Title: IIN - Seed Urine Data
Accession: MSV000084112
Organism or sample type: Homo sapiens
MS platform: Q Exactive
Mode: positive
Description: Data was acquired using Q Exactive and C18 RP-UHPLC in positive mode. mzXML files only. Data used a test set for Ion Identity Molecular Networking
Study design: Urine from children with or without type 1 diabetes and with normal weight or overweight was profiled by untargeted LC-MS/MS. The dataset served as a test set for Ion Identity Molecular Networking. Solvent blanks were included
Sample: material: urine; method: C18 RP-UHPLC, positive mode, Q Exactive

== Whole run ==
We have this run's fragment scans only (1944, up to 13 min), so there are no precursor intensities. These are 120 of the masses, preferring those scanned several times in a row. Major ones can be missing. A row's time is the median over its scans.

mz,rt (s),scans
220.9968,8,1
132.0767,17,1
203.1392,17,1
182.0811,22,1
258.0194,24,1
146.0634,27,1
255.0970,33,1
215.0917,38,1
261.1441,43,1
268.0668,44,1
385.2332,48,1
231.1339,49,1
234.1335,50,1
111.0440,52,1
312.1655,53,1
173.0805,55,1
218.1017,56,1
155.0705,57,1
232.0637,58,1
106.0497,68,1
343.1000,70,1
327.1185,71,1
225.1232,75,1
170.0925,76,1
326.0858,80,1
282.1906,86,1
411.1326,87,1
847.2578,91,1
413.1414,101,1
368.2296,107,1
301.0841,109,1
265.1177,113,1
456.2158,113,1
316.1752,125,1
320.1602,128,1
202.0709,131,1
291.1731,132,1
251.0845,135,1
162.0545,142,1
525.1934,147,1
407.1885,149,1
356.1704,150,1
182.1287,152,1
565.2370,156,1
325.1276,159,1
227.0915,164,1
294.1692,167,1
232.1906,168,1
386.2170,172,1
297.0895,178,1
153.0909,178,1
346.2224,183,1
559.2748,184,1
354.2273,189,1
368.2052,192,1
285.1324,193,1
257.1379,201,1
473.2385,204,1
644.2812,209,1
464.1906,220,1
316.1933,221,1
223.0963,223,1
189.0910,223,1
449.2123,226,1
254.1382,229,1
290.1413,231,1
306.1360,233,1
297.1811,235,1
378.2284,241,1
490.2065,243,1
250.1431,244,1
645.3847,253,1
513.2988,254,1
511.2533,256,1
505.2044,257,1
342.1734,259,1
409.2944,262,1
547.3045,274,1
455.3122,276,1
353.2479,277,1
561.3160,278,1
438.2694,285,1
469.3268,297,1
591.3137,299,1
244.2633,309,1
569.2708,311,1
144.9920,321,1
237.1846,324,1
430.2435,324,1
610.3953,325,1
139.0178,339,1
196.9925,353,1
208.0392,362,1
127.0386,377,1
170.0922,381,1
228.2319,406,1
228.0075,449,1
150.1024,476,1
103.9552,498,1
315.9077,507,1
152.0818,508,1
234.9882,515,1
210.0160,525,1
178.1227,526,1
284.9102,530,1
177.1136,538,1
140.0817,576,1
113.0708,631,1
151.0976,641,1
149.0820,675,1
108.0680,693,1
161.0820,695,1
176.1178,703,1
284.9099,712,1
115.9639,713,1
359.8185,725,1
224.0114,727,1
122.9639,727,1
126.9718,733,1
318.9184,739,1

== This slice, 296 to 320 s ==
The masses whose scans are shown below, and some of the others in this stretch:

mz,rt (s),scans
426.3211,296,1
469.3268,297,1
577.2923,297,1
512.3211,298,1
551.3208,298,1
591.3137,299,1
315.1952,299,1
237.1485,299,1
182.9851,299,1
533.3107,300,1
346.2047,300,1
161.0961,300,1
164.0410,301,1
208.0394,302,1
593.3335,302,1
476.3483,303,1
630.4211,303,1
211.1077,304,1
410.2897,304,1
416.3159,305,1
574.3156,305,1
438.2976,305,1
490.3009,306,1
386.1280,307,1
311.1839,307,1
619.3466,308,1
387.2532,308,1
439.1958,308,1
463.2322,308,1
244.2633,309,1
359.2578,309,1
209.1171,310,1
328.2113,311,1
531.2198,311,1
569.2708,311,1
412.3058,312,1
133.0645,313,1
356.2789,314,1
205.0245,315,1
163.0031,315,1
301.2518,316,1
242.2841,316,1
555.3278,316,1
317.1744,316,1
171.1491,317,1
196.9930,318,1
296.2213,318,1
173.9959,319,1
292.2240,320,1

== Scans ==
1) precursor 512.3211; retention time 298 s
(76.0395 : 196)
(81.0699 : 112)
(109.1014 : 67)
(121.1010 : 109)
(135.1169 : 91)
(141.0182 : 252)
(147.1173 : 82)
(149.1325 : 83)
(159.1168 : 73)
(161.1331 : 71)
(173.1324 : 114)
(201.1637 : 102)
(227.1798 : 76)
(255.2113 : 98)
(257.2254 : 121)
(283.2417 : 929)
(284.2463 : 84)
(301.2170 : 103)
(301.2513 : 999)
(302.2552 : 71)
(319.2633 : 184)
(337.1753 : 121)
C27H46NO8+; most likely C27H42O8 as [M+NH4]+. No structure assigned. Class: Steroids and steroid derivatives.
Annotated peaks:
- 81.0699 = C6H9+
- 109.1014 = C8H13+
- 121.1010 = C9H13+
- 135.1169 = C10H15+
- 141.0182 = C6H5O4+
- 147.1173 = C11H15+
- 149.1325 = C11H17+
- 159.1168 = C12H15+
- 161.1331 = C12H17+
- 173.1324 = C13H17+
- 201.1637 = C15H21+
- 227.1798 = C17H23+
- 255.2113 = C19H27+
- 257.2254 = C19H29+
- 283.2417 = C21H31+
- 301.2170 = C20H29O2+
- 301.2513 = C21H33O+
- 319.2633 = C21H35O2+ (C6H11NO6 lost)
Chance of each structure for C27H42O8 [M+NH4]+:
- CC(=O)C1CCC2C3CCC4CC(OC5OC(C(=O)O)C(O)C(O)C5O)CCC4(C)C3CCC12C (in silico) (19%)
- not listed (81%)

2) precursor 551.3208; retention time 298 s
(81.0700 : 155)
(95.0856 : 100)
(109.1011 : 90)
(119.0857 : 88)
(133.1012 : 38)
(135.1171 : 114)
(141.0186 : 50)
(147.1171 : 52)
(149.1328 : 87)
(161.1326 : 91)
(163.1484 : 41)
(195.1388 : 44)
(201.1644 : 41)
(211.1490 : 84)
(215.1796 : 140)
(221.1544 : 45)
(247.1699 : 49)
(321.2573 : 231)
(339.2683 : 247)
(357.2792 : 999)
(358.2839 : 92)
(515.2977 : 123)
The ion is C30H47O9+. Class: Steroids and steroid derivatives.
Annotated peaks:
- 81.0700 = C6H9+
- 95.0856 = C7H11+
- 109.1011 = C8H13+
- 119.0857 = C9H11+
- 135.1171 = C10H15+
- 141.0186 = C6H5O4+
- 147.1171 = C11H15+
- 149.1328 = C11H17+
- 161.1326 = C12H17+
- 163.1484 = C12H19+
- 195.1388 = C12H19O2+
- 201.1644 = C15H21+
- 211.1490 = C16H19+
- 215.1796 = C16H23+
- 221.1544 = C14H21O2+
- 247.1699 = C16H23O2+
- 321.2573 = C24H33+
- 339.2683 = C24H35O+
- 357.2792 = C24H37O2+ (C6H10O7 lost)
- 515.2977 = C30H43O7+ (2 H2O lost)

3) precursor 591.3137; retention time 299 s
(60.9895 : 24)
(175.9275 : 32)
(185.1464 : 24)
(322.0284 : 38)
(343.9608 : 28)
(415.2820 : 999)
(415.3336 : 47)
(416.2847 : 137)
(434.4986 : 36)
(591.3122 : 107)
Ion formula probably C30H48NaO10+.
Annotated peaks:
- 415.2820 = C24H40NaO4+ (C6H8O6 lost)
- 591.3122 = precursor
Chance of each structure for C30H48O10 [M+Na]+:
- deoxycholic acid 3-glucuronide, CC(CCC(=O)O)C1CCC2C3CCC4CC(OC5OC(C(=O)O)C(O)C(O)C5O)CCC4(C)C3CC(O)C12C (14%)
- deoxycholoyl-24-O-(beta-glucuronate), CC(CCC(=O)OC1OC(C(=O)O)C(O)C(O)C1O)C1CCC2C3CCC4CC(O)CCC4(C)C3CC(O)C12C (6%)
- CC(CCC(=O)O)C1CCC2C3C(O)CC4CC(OC5OC(C(=O)O)C(O)C(O)C5O)CCC4(C)C3CCC12C (5%)
- not listed (75%)

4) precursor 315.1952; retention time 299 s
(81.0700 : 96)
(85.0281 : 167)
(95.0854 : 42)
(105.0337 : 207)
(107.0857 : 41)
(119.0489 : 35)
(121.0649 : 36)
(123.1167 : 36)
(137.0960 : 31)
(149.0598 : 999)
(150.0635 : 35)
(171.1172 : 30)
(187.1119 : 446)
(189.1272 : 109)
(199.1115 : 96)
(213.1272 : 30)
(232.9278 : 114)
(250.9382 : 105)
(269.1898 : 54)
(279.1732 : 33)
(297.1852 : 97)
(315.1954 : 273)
The ion is C20H27O3+.
Annotated peaks:
- 81.0700 = C6H9+
- 85.0281 = C4H5O2+
- 95.0854 = C7H11+
- 105.0337 = C7H5O+
- 107.0857 = C8H11+
- 149.0598 = C9H9O2+ (C11H18O lost)
- 187.1119 = C13H15O+ (C7H12O2 lost)
- 189.1272 = C13H17O+ (C7H10O2 lost)
- 199.1115 = C14H15O+ (C6H12O2 lost)
- 269.1898 = C19H25O+ (CH2O2 lost)
- 297.1852 = C20H25O2+ (H2O lost)
- 315.1954 = precursor

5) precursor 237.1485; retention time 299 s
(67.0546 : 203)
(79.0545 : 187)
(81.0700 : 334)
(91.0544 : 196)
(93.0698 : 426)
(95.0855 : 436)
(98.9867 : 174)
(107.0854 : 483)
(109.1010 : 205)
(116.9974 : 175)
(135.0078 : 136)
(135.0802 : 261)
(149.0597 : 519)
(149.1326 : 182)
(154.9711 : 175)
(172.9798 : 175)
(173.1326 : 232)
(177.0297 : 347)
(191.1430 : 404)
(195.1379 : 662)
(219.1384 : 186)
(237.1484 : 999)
The ion is C14H21O3+.
Annotated peaks:
- 67.0546 = C5H7+ (C9H14O3 lost)
- 79.0545 = C6H7+ (C8H14O3 lost)
- 81.0700 = C6H9+ (C8H12O3 lost)
- 91.0544 = C7H7+ (C7H14O3 lost)
- 93.0698 = C7H9+ (C7H12O3 lost)
- 95.0855 = C7H11+ (C7H10O3 lost)
- 107.0854 = C8H11+ (C6H10O3 lost)
- 109.1010 = C8H13+ (C6H8O3 lost)
- 135.0802 = C9H11O+ (C5H10O2 lost)
- 149.0597 = C9H9O2+ (C5H12O lost)
- 149.1326 = C11H17+ (C3H4O3 lost)
- 173.1326 = C13H17+ (CH2O2 + H2O lost)
- 191.1430 = C13H19O+ (CH2O2 lost)
- 195.1379 = C12H19O2+ (C2H2O lost)
- 219.1384 = C14H19O2+ (H2O lost)
- 237.1484 = precursor

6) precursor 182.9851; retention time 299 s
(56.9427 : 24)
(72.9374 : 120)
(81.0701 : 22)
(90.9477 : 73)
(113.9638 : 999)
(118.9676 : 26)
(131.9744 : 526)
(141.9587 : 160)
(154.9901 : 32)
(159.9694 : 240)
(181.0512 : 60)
Reads as inorganic or metal-containing ion.

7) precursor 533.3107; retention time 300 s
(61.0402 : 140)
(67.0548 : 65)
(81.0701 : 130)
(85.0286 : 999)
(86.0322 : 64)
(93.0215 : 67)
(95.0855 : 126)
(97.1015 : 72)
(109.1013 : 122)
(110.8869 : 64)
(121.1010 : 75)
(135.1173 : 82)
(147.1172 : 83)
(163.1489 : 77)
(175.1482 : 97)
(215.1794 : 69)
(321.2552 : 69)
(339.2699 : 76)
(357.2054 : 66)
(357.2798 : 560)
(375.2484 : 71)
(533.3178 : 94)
Ion formula probably C30H45O8+.
Annotated peaks:
- 67.0548 = C5H7+
- 81.0701 = C6H9+
- 85.0286 = C4H5O2+
- 95.0855 = C7H11+
- 97.1015 = C7H13+
- 109.1013 = C8H13+
- 121.1010 = C9H13+
- 135.1173 = C10H15+
- 147.1172 = C11H15+
- 163.1489 = C12H19+
- 175.1482 = C13H19+
- 215.1794 = C16H23+
- 339.2699 = C24H35O+ (C6H10O7 lost)
- 357.2054 = C22H29O4+ (C8H16O4 lost)
- 357.2798 = C24H37O2+ (C6H8O6 lost)
Chance of each structure for C30H44O8 [M+H]+:
- Cardenolide B-1, COC1C(O)C(C)OC(OC2CCC3(C)C(CCC45OC46CCC(C4=CC(=O)OC4)C6(C)CCC35)C2)C1O (8%)
- Acofrioside L, COC1C(O)C(C)OC(OC2C=C3CCC4C(CCC5(C)C(C6=CC(=O)OC6)CCC45O)C3(C)CC2)C1O (5%)
- not listed (87%)

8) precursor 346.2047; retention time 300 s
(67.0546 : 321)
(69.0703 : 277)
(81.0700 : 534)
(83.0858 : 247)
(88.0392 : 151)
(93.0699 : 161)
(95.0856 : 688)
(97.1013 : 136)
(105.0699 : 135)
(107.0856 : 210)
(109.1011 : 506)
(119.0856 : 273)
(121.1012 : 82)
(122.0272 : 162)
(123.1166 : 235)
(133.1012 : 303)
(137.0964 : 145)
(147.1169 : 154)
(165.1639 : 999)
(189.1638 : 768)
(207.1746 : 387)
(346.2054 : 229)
The ion is C17H32NO4S+.
Annotated peaks:
- 67.0546 = C5H7+
- 69.0703 = C5H9+
- 81.0700 = C6H9+
- 83.0858 = C6H11+
- 88.0392 = C3H6NO2+
- 93.0699 = C7H9+
- 95.0856 = C7H11+
- 97.1013 = C7H13+
- 105.0699 = C8H9+
- 107.0856 = C8H11+
- 109.1011 = C8H13+
- 119.0856 = C9H11+
- 121.1012 = C9H13+
- 122.0272 = C3H8NO2S+
- 123.1166 = C9H15+
- 133.1012 = C10H13+
- 137.0964 = C9H13O+
- 147.1169 = C11H15+
- 165.1639 = C12H21+ (C5H11NO4S lost)
- 189.1638 = C14H21+
- 207.1746 = C14H23O+ (C3H9NO3S lost)
- 346.2054 = precursor

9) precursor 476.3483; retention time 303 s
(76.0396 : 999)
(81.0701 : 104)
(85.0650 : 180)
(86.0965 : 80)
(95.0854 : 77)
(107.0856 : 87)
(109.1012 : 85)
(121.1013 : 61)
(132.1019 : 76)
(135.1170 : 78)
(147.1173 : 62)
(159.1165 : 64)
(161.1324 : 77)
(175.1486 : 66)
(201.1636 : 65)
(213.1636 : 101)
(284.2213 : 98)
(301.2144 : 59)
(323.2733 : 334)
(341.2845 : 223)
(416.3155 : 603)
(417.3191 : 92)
C27H46N3O4+; most likely C27H45N3O4 as [M+H]+. No structure assigned. Class: Steroids and steroid derivatives.
Annotated peaks:
- 76.0396 = C2H6NO2+
- 81.0701 = C6H9+
- 85.0650 = C5H9O+
- 86.0965 = C5H12N+
- 95.0854 = C7H11+
- 107.0856 = C8H11+
- 109.1012 = C8H13+
- 121.1013 = C9H13+
- 132.1019 = C6H14NO2+
- 135.1170 = C10H15+
- 147.1173 = C11H15+
- 159.1165 = C12H15+
- 161.1324 = C12H17+
- 175.1486 = C13H19+
- 201.1636 = C15H21+
- 213.1636 = C16H21+
- 284.2213 = C16H30NO3+ (C11H16N2O lost)
- 323.2733 = C24H35+ (C3H11N3O4 lost)
- 341.2845 = C24H37O+ (C3H9N3O3 lost)
- 416.3155 = C26H42NO3+ (CH4N2O lost)
Chance of each structure for C27H45N3O4 [M+H]+:
- CC(CCC(=O)NCC(=O)O)C1CCC2C3CCC4CC(NC(N)=O)CCC4(C)C3CCC12C (in silico) (15%)
- not listed (85%)

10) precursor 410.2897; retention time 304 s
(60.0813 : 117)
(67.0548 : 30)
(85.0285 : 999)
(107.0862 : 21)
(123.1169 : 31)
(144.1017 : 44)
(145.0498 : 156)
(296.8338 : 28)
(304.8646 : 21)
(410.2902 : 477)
[M+H]+ of CAR 16:3;O, C23H39NO5 (rule-based lipid annotation).
Annotated peaks:
- 60.0813 = C3H10N+
- 85.0285 = C4H5O2+
- 144.1017 = C7H14NO2+
- 145.0498 = C6H9O4+
- 410.2902 = precursor

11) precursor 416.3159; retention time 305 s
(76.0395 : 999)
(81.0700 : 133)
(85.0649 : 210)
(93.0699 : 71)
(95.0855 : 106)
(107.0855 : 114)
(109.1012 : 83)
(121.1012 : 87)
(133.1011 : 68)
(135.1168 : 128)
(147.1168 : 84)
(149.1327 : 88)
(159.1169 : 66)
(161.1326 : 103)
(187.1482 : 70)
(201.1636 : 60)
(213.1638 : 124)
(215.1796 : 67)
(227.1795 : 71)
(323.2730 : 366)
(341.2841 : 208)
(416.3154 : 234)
The ion is C26H42NO3+. Class: Steroids and steroid derivatives.
Annotated peaks:
- 76.0395 = C2H6NO2+
- 81.0700 = C6H9+
- 85.0649 = C5H9O+
- 93.0699 = C7H9+
- 95.0855 = C7H11+
- 107.0855 = C8H11+
- 109.1012 = C8H13+
- 121.1012 = C9H13+
- 133.1011 = C10H13+
- 135.1168 = C10H15+
- 147.1168 = C11H15+
- 149.1327 = C11H17+
- 159.1169 = C12H15+
- 161.1326 = C12H17+
- 187.1482 = C14H19+
- 201.1636 = C15H21+
- 213.1638 = C16H21+
- 215.1796 = C16H23+
- 227.1795 = C17H23+ (C9H19NO3 lost)
- 323.2730 = C24H35+ (C2H7NO3 lost)
- 341.2841 = C24H37O+ (C2H5NO2 lost)
- 416.3154 = precursor

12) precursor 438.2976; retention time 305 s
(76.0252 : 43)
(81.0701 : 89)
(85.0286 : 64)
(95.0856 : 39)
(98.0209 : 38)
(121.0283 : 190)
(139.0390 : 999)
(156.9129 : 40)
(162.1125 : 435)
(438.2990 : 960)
The ion is C26H41NNaO3+. This ion alone may not settle the call.
Annotated peaks:
- 81.0701 = C6H9+
- 85.0286 = C4H5O2+
- 121.0283 = C7H5O2+
- 139.0390 = C7H7O3+
- 162.1125 = C7H16NO3+
- 438.2990 = precursor

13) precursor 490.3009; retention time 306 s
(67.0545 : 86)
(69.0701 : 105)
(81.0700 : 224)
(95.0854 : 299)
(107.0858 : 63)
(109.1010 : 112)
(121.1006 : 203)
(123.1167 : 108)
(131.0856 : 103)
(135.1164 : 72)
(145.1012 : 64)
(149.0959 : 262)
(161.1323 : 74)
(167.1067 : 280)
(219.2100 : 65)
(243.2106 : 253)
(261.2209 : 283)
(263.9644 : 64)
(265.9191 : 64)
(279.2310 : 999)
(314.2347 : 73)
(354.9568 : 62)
C24H44NO9+; most likely C24H40O9 as [M+NH4]+. No structure assigned. Class: Fatty Acyls.
Annotated peaks:
- 67.0545 = C5H7+
- 69.0701 = C5H9+
- 81.0700 = C6H9+
- 95.0854 = C7H11+
- 107.0858 = C8H11+
- 109.1010 = C8H13+
- 121.1006 = C9H13+
- 123.1167 = C9H15+
- 131.0856 = C10H11+
- 135.1164 = C10H15+
- 145.1012 = C11H13+
- 149.0959 = C10H13O+
- 161.1323 = C12H17+
- 167.1067 = C10H15O2+
- 219.2100 = C16H27+
- 243.2106 = C18H27+
- 261.2209 = C18H29O+
- 279.2310 = C18H31O2+

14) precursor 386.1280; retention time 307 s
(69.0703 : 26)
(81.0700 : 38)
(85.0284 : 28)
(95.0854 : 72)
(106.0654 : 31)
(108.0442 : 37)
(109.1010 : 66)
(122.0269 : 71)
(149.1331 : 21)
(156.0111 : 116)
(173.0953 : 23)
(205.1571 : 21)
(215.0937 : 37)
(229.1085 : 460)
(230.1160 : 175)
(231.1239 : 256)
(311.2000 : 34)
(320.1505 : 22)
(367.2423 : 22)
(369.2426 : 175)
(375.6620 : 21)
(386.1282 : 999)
C18H20N5O3S+; most likely C18H19N5O3S as [M+H]+. No structure assigned. Class: Benzene and substituted derivatives.
Annotated peaks:
- 69.0703 = C5H9+
- 81.0700 = C6H9+
- 85.0284 = C4H5O2+
- 95.0854 = C7H11+
- 106.0654 = C7H8N+
- 108.0442 = C6H6NO+
- 109.1010 = C8H13+
- 122.0269 = C3H8NO2S+
- 156.0111 = C6H6NO2S+
- 173.0953 = C12H13O+
- 229.1085 = C12H13N4O+ (C6H7NO2S lost)
- 230.1160 = C12H14N4O+•
- 231.1239 = C12H15N4O+ (C6H5NO2S lost)
- 320.1505 = C18H18N5O+ (H2O2S lost)
- 386.1282 = precursor

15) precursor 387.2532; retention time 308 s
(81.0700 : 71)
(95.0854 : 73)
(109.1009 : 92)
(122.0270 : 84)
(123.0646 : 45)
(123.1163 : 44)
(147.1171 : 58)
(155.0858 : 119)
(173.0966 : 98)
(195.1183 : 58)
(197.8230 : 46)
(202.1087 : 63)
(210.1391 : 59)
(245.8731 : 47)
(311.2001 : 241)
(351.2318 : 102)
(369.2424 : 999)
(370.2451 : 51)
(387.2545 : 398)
The ion is C24H35O4+.
Annotated peaks:
- 81.0700 = C6H9+
- 95.0854 = C7H11+
- 109.1009 = C8H13+
- 123.0646 = C4H11O4+
- 123.1163 = C9H15+
- 147.1171 = C11H15+
- 155.0858 = C12H11+
- 173.0966 = C12H13O+
- 311.2001 = C21H27O2+ (C3H8O2 lost)
- 351.2318 = C24H31O2+ (2 H2O lost)
- 369.2424 = C24H33O3+ (H2O lost)
- 387.2545 = precursor

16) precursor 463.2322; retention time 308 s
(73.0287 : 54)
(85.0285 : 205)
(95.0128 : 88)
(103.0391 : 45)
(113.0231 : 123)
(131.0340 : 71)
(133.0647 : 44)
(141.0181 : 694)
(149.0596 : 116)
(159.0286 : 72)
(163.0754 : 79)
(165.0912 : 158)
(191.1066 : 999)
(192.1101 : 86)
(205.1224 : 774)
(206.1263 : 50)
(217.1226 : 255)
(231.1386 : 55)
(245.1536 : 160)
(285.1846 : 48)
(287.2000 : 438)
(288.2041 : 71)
The ion is C25H35O8+.
Annotated peaks:
- 73.0287 = C3H5O2+
- 85.0285 = C4H5O2+
- 95.0128 = C5H3O2+
- 103.0391 = C4H7O3+
- 113.0231 = C5H5O3+
- 131.0340 = C5H7O4+
- 133.0647 = C9H9O+
- 141.0181 = C6H5O4+
- 149.0596 = C9H9O2+
- 159.0286 = C6H7O5+
- 163.0754 = C10H11O2+
- 165.0912 = C10H13O2+
- 191.1066 = C12H15O2+
- 205.1224 = C13H17O2+
- 217.1226 = C14H17O2+
- 231.1386 = C15H19O2+
- 245.1536 = C16H21O2+
- 285.1846 = C19H25O2+ (C6H10O6 lost)
- 287.2000 = C19H27O2+ (C6H8O6 lost)

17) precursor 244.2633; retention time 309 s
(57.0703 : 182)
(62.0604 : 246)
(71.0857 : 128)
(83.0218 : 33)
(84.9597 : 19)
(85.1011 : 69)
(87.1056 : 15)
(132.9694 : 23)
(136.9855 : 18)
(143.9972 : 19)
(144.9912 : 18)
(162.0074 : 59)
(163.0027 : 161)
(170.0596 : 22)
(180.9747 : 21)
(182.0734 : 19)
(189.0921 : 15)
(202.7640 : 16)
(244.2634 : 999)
C15H34NO+; most likely C15H33NO as [M+H]+. No structure assigned.
Annotated peaks:
- 57.0703 = C4H9+ (C11H25NO lost)
- 62.0604 = C2H8NO+ (C13H26 lost)
- 71.0857 = C5H11+ (C10H23NO lost)
- 85.1011 = C6H13+ (C9H21NO lost)
- 244.2634 = precursor
Chance of each structure for C15H33NO [M+H]+:
- 2-(tridecan-2-ylamino)ethanol, CCCCCCCCCCCC(C)NCCO (34%)
- 2-tridecoxyethanamine, CCCCCCCCCCCCCOCCN (6%)
- not listed (60%)

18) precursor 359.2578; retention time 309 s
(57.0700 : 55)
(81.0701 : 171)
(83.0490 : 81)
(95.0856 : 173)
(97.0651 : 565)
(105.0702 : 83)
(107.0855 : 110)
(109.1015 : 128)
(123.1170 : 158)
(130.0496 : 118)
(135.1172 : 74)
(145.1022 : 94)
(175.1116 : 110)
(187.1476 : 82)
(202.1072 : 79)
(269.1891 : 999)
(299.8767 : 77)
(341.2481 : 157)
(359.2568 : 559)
The ion is C23H35O3+. Class: Steroids and steroid derivatives.
Annotated peaks:
- 57.0700 = C4H9+
- 81.0701 = C6H9+
- 83.0490 = C5H7O+
- 95.0856 = C7H11+
- 97.0651 = C6H9O+
- 105.0702 = C8H9+
- 107.0855 = C8H11+
- 109.1015 = C8H13+
- 123.1170 = C9H15+
- 135.1172 = C10H15+
- 175.1116 = C12H15O+ (C11H20O2 lost)
- 187.1476 = C14H19+ (C9H16O3 lost)
- 269.1891 = C19H25O+ (C4H10O2 lost)
- 341.2481 = C23H33O2+ (H2O lost)
- 359.2568 = precursor

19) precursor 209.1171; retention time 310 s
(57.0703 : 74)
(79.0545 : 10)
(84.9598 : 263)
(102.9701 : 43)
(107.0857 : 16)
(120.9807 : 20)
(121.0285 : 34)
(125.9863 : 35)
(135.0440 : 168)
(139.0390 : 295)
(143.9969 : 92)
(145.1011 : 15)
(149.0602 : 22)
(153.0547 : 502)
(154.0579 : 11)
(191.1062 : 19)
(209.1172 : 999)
The ion is C12H17O3+.
Annotated peaks:
- 57.0703 = C4H9+ (C8H8O3 lost)
- 121.0285 = C7H5O2+ (C5H12O lost)
- 135.0440 = C8H7O2+ (C4H10O lost)
- 139.0390 = C7H7O3+ (C5H10 lost)
- 149.0602 = C9H9O2+ (C3H8O lost)
- 153.0547 = C8H9O3+ (C4H8 lost)
- 209.1172 = precursor

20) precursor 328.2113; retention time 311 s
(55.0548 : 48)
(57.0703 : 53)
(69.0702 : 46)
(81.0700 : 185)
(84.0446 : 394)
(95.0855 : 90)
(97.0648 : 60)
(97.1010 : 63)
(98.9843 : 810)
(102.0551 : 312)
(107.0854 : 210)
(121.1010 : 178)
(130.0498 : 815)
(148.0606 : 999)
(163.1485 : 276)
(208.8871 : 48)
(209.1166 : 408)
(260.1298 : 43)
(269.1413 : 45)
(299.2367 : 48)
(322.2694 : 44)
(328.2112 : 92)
The ion is C17H30NO5+. Class: Carboxylic acids and derivatives.
Annotated peaks:
- 55.0548 = C4H7+
- 57.0703 = C4H9+
- 69.0702 = C5H9+
- 81.0700 = C6H9+
- 84.0446 = C4H6NO+
- 95.0855 = C7H11+
- 97.0648 = C6H9O+
- 97.1010 = C7H13+
- 102.0551 = C4H8NO2+
- 107.0854 = C8H11+
- 121.1010 = C9H13+
- 130.0498 = C5H8NO3+ (C12H22O2 lost)
- 148.0606 = C5H10NO4+ (C12H20O lost)
- 163.1485 = C12H19+ (C5H11NO5 lost)
- 209.1166 = C12H17O3+ (C5H13NO2 lost)
- 328.2112 = precursor

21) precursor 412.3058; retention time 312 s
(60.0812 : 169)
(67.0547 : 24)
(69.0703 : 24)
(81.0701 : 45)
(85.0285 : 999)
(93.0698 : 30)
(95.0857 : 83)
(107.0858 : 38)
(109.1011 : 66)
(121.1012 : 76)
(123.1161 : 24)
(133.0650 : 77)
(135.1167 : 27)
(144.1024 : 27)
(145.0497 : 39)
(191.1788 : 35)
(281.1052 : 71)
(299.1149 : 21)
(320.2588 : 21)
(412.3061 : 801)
acylcarnitine; CAR 16:2;O; C23H41NO5; [M+H]+.
Annotated peaks:
- 60.0812 = C3H10N+
- 81.0701 = C6H9+
- 85.0285 = C4H5O2+
- 95.0857 = C7H11+
- 109.1011 = C8H13+
- 121.1012 = C9H13+
- 133.0650 = C9H9O+
- 412.3061 = precursor

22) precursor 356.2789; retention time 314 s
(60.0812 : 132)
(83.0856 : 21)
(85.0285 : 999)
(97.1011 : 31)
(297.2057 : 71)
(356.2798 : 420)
[M+H]+ of CAR 13:1, C20H37NO4 (rule-based lipid annotation).
Annotated peaks:
- 60.0812 = C3H10N+
- 85.0285 = C4H5O2+
- 297.2057 = C17H29O4+ (C3H9N lost)
- 356.2798 = precursor

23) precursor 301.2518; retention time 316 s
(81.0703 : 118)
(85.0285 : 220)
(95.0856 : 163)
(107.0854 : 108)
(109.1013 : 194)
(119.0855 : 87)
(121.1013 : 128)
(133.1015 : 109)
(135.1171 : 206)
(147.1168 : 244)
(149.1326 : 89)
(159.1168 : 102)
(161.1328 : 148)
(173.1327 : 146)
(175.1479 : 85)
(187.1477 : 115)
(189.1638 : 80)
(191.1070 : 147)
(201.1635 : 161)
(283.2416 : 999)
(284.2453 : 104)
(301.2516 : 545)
The ion is C21H33O+. Class: Steroids and steroid derivatives.
Annotated peaks:
- 81.0703 = C6H9+
- 95.0856 = C7H11+
- 107.0854 = C8H11+ (C13H22O lost)
- 109.1013 = C8H13+ (C13H20O lost)
- 119.0855 = C9H11+ (C12H22O lost)
- 121.1013 = C9H13+ (C12H20O lost)
- 133.1015 = C10H13+ (C11H20O lost)
- 135.1171 = C10H15+ (C11H18O lost)
- 147.1168 = C11H15+ (C10H18O lost)
- 149.1326 = C11H17+ (C10H16O lost)
- 159.1168 = C12H15+ (C9H18O lost)
- 161.1328 = C12H17+ (C9H16O lost)
- 173.1327 = C13H17+ (C8H16O lost)
- 175.1479 = C13H19+ (C8H14O lost)
- 187.1477 = C14H19+ (C7H14O lost)
- 189.1638 = C14H21+ (C7H12O lost)
- 201.1635 = C15H21+ (C6H12O lost)
- 283.2416 = C21H31+ (H2O lost)
- 301.2516 = precursor

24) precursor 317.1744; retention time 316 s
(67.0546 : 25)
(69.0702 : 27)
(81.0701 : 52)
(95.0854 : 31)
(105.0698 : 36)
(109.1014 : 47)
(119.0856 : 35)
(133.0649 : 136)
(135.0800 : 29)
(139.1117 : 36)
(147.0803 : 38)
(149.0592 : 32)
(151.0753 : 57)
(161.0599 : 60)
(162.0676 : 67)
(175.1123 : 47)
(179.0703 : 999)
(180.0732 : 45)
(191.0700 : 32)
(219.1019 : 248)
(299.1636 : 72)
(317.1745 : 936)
The ion is C19H25O4+.
Annotated peaks:
- 81.0701 = C6H9+
- 109.1014 = C8H13+
- 133.0649 = C9H9O+ (C10H16O3 lost)
- 151.0753 = C9H11O2+ (C10H14O2 lost)
- 161.0599 = C10H9O2+ (C9H16O2 lost)
- 175.1123 = C12H15O+ (C7H10O3 lost)
- 179.0703 = C10H11O3+ (C9H14O lost)
- 219.1019 = C13H15O3+ (C6H10O lost)
- 299.1636 = C19H23O3+ (H2O lost)
- 317.1745 = precursor

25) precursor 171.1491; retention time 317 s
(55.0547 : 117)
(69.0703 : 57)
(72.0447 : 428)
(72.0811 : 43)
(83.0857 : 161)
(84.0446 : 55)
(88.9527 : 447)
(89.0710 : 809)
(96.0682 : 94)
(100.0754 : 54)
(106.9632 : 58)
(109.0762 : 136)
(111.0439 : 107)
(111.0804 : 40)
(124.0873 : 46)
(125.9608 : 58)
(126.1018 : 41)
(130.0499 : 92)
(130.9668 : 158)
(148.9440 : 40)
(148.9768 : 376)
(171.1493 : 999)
The ion is C9H19N2O+.
Annotated peaks:
- 55.0547 = C4H7+ (C5H12N2O lost)
- 69.0703 = C5H9+ (C4H10N2O lost)
- 72.0447 = C3H6NO+ (C6H13N lost)
- 72.0811 = C4H10N+ (C5H9NO lost)
- 83.0857 = C6H11+ (C3H8N2O lost)
- 84.0446 = C4H6NO+ (C5H13N lost)
- 89.0710 = C3H9N2O+ (C6H10 lost)
- 100.0754 = C5H10NO+ (C4H9N lost)
- 109.0762 = C6H9N2+
- 171.1493 = precursor
Chance of each structure for C9H18N2O [M+H]+:
- 3-Cyclohexyl-1,1-dimethylurea, CN(C)C(=O)NC1CCCCC1 (37%)
- not listed (63%)

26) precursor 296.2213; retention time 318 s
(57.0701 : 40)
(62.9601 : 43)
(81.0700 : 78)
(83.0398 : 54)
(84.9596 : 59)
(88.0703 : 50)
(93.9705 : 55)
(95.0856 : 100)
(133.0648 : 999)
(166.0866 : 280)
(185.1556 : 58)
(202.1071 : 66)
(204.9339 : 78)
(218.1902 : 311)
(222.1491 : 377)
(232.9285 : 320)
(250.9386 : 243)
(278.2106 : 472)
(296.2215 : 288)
The ion is C17H30NO3+.
Annotated peaks:
- 81.0700 = C6H9+
- 95.0856 = C7H11+
- 133.0648 = C9H9O+
- 166.0866 = C9H12NO2+ (C8H18O lost)
- 218.1902 = C15H24N+ (C2H6O3 lost)
- 222.1491 = C13H20NO2+ (C4H10O lost)
- 278.2106 = C17H28NO2+ (H2O lost)
- 296.2215 = precursor

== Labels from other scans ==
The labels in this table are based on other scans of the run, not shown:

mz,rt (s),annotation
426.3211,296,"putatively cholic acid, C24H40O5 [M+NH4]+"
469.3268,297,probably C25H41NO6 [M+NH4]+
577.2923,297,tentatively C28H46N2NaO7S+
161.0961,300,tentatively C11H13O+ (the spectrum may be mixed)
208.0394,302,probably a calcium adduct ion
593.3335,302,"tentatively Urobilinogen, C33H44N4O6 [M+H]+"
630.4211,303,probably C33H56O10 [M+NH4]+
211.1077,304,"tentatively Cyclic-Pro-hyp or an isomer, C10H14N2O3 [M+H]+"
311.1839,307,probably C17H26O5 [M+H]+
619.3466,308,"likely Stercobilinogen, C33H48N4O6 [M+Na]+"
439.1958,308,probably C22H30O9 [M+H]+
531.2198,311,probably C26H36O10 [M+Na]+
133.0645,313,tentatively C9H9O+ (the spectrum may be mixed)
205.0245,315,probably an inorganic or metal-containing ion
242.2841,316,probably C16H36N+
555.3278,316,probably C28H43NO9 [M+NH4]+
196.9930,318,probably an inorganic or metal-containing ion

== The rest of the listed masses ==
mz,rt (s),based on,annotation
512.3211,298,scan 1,probably C27H42O8 [M+NH4]+
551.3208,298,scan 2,C30H47O9+
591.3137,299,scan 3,tentatively C30H48NaO10+
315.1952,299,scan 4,C20H27O3+
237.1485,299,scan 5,C14H21O3+
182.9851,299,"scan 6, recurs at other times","probably an inorganic or metal-containing ion (perhaps background, or a peak's tail)"
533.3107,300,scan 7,tentatively C30H45O8+
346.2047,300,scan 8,C17H32NO4S+
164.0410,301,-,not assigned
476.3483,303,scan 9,probably C27H45N3O4 [M+H]+
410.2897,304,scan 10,"CAR 16:3;O, C23H39NO5 [M+H]+"
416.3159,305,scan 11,C26H42NO3+
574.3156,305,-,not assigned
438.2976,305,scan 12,probably C26H41NNaO3+
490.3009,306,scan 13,probably C24H40O9 [M+NH4]+
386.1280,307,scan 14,probably C18H19N5O3S [M+H]+
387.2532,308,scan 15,C24H35O4+
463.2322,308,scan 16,C25H35O8+
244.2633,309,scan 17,probably C15H33NO [M+H]+
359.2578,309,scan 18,C23H35O3+
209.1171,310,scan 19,C12H17O3+
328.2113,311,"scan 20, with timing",probably [M+NH4]+ of the molecule that gives 311.1839 (C17H26O5)
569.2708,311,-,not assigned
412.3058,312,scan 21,"CAR 16:2;O, C23H41NO5 [M+H]+"
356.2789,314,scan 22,"CAR 13:1, C20H37NO4 [M+H]+"
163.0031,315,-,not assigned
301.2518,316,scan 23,C21H33O+
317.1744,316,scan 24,C19H25O4+
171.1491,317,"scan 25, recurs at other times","C9H19N2O+ (perhaps background, or a peak's tail)"
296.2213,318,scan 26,C17H30NO3+
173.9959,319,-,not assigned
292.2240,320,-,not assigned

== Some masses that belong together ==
- At 307 s, 2 masses probably come from one molecule, C17H26O5: 311.1839 [M+H]+ and 328.2113 [M+NH4]+.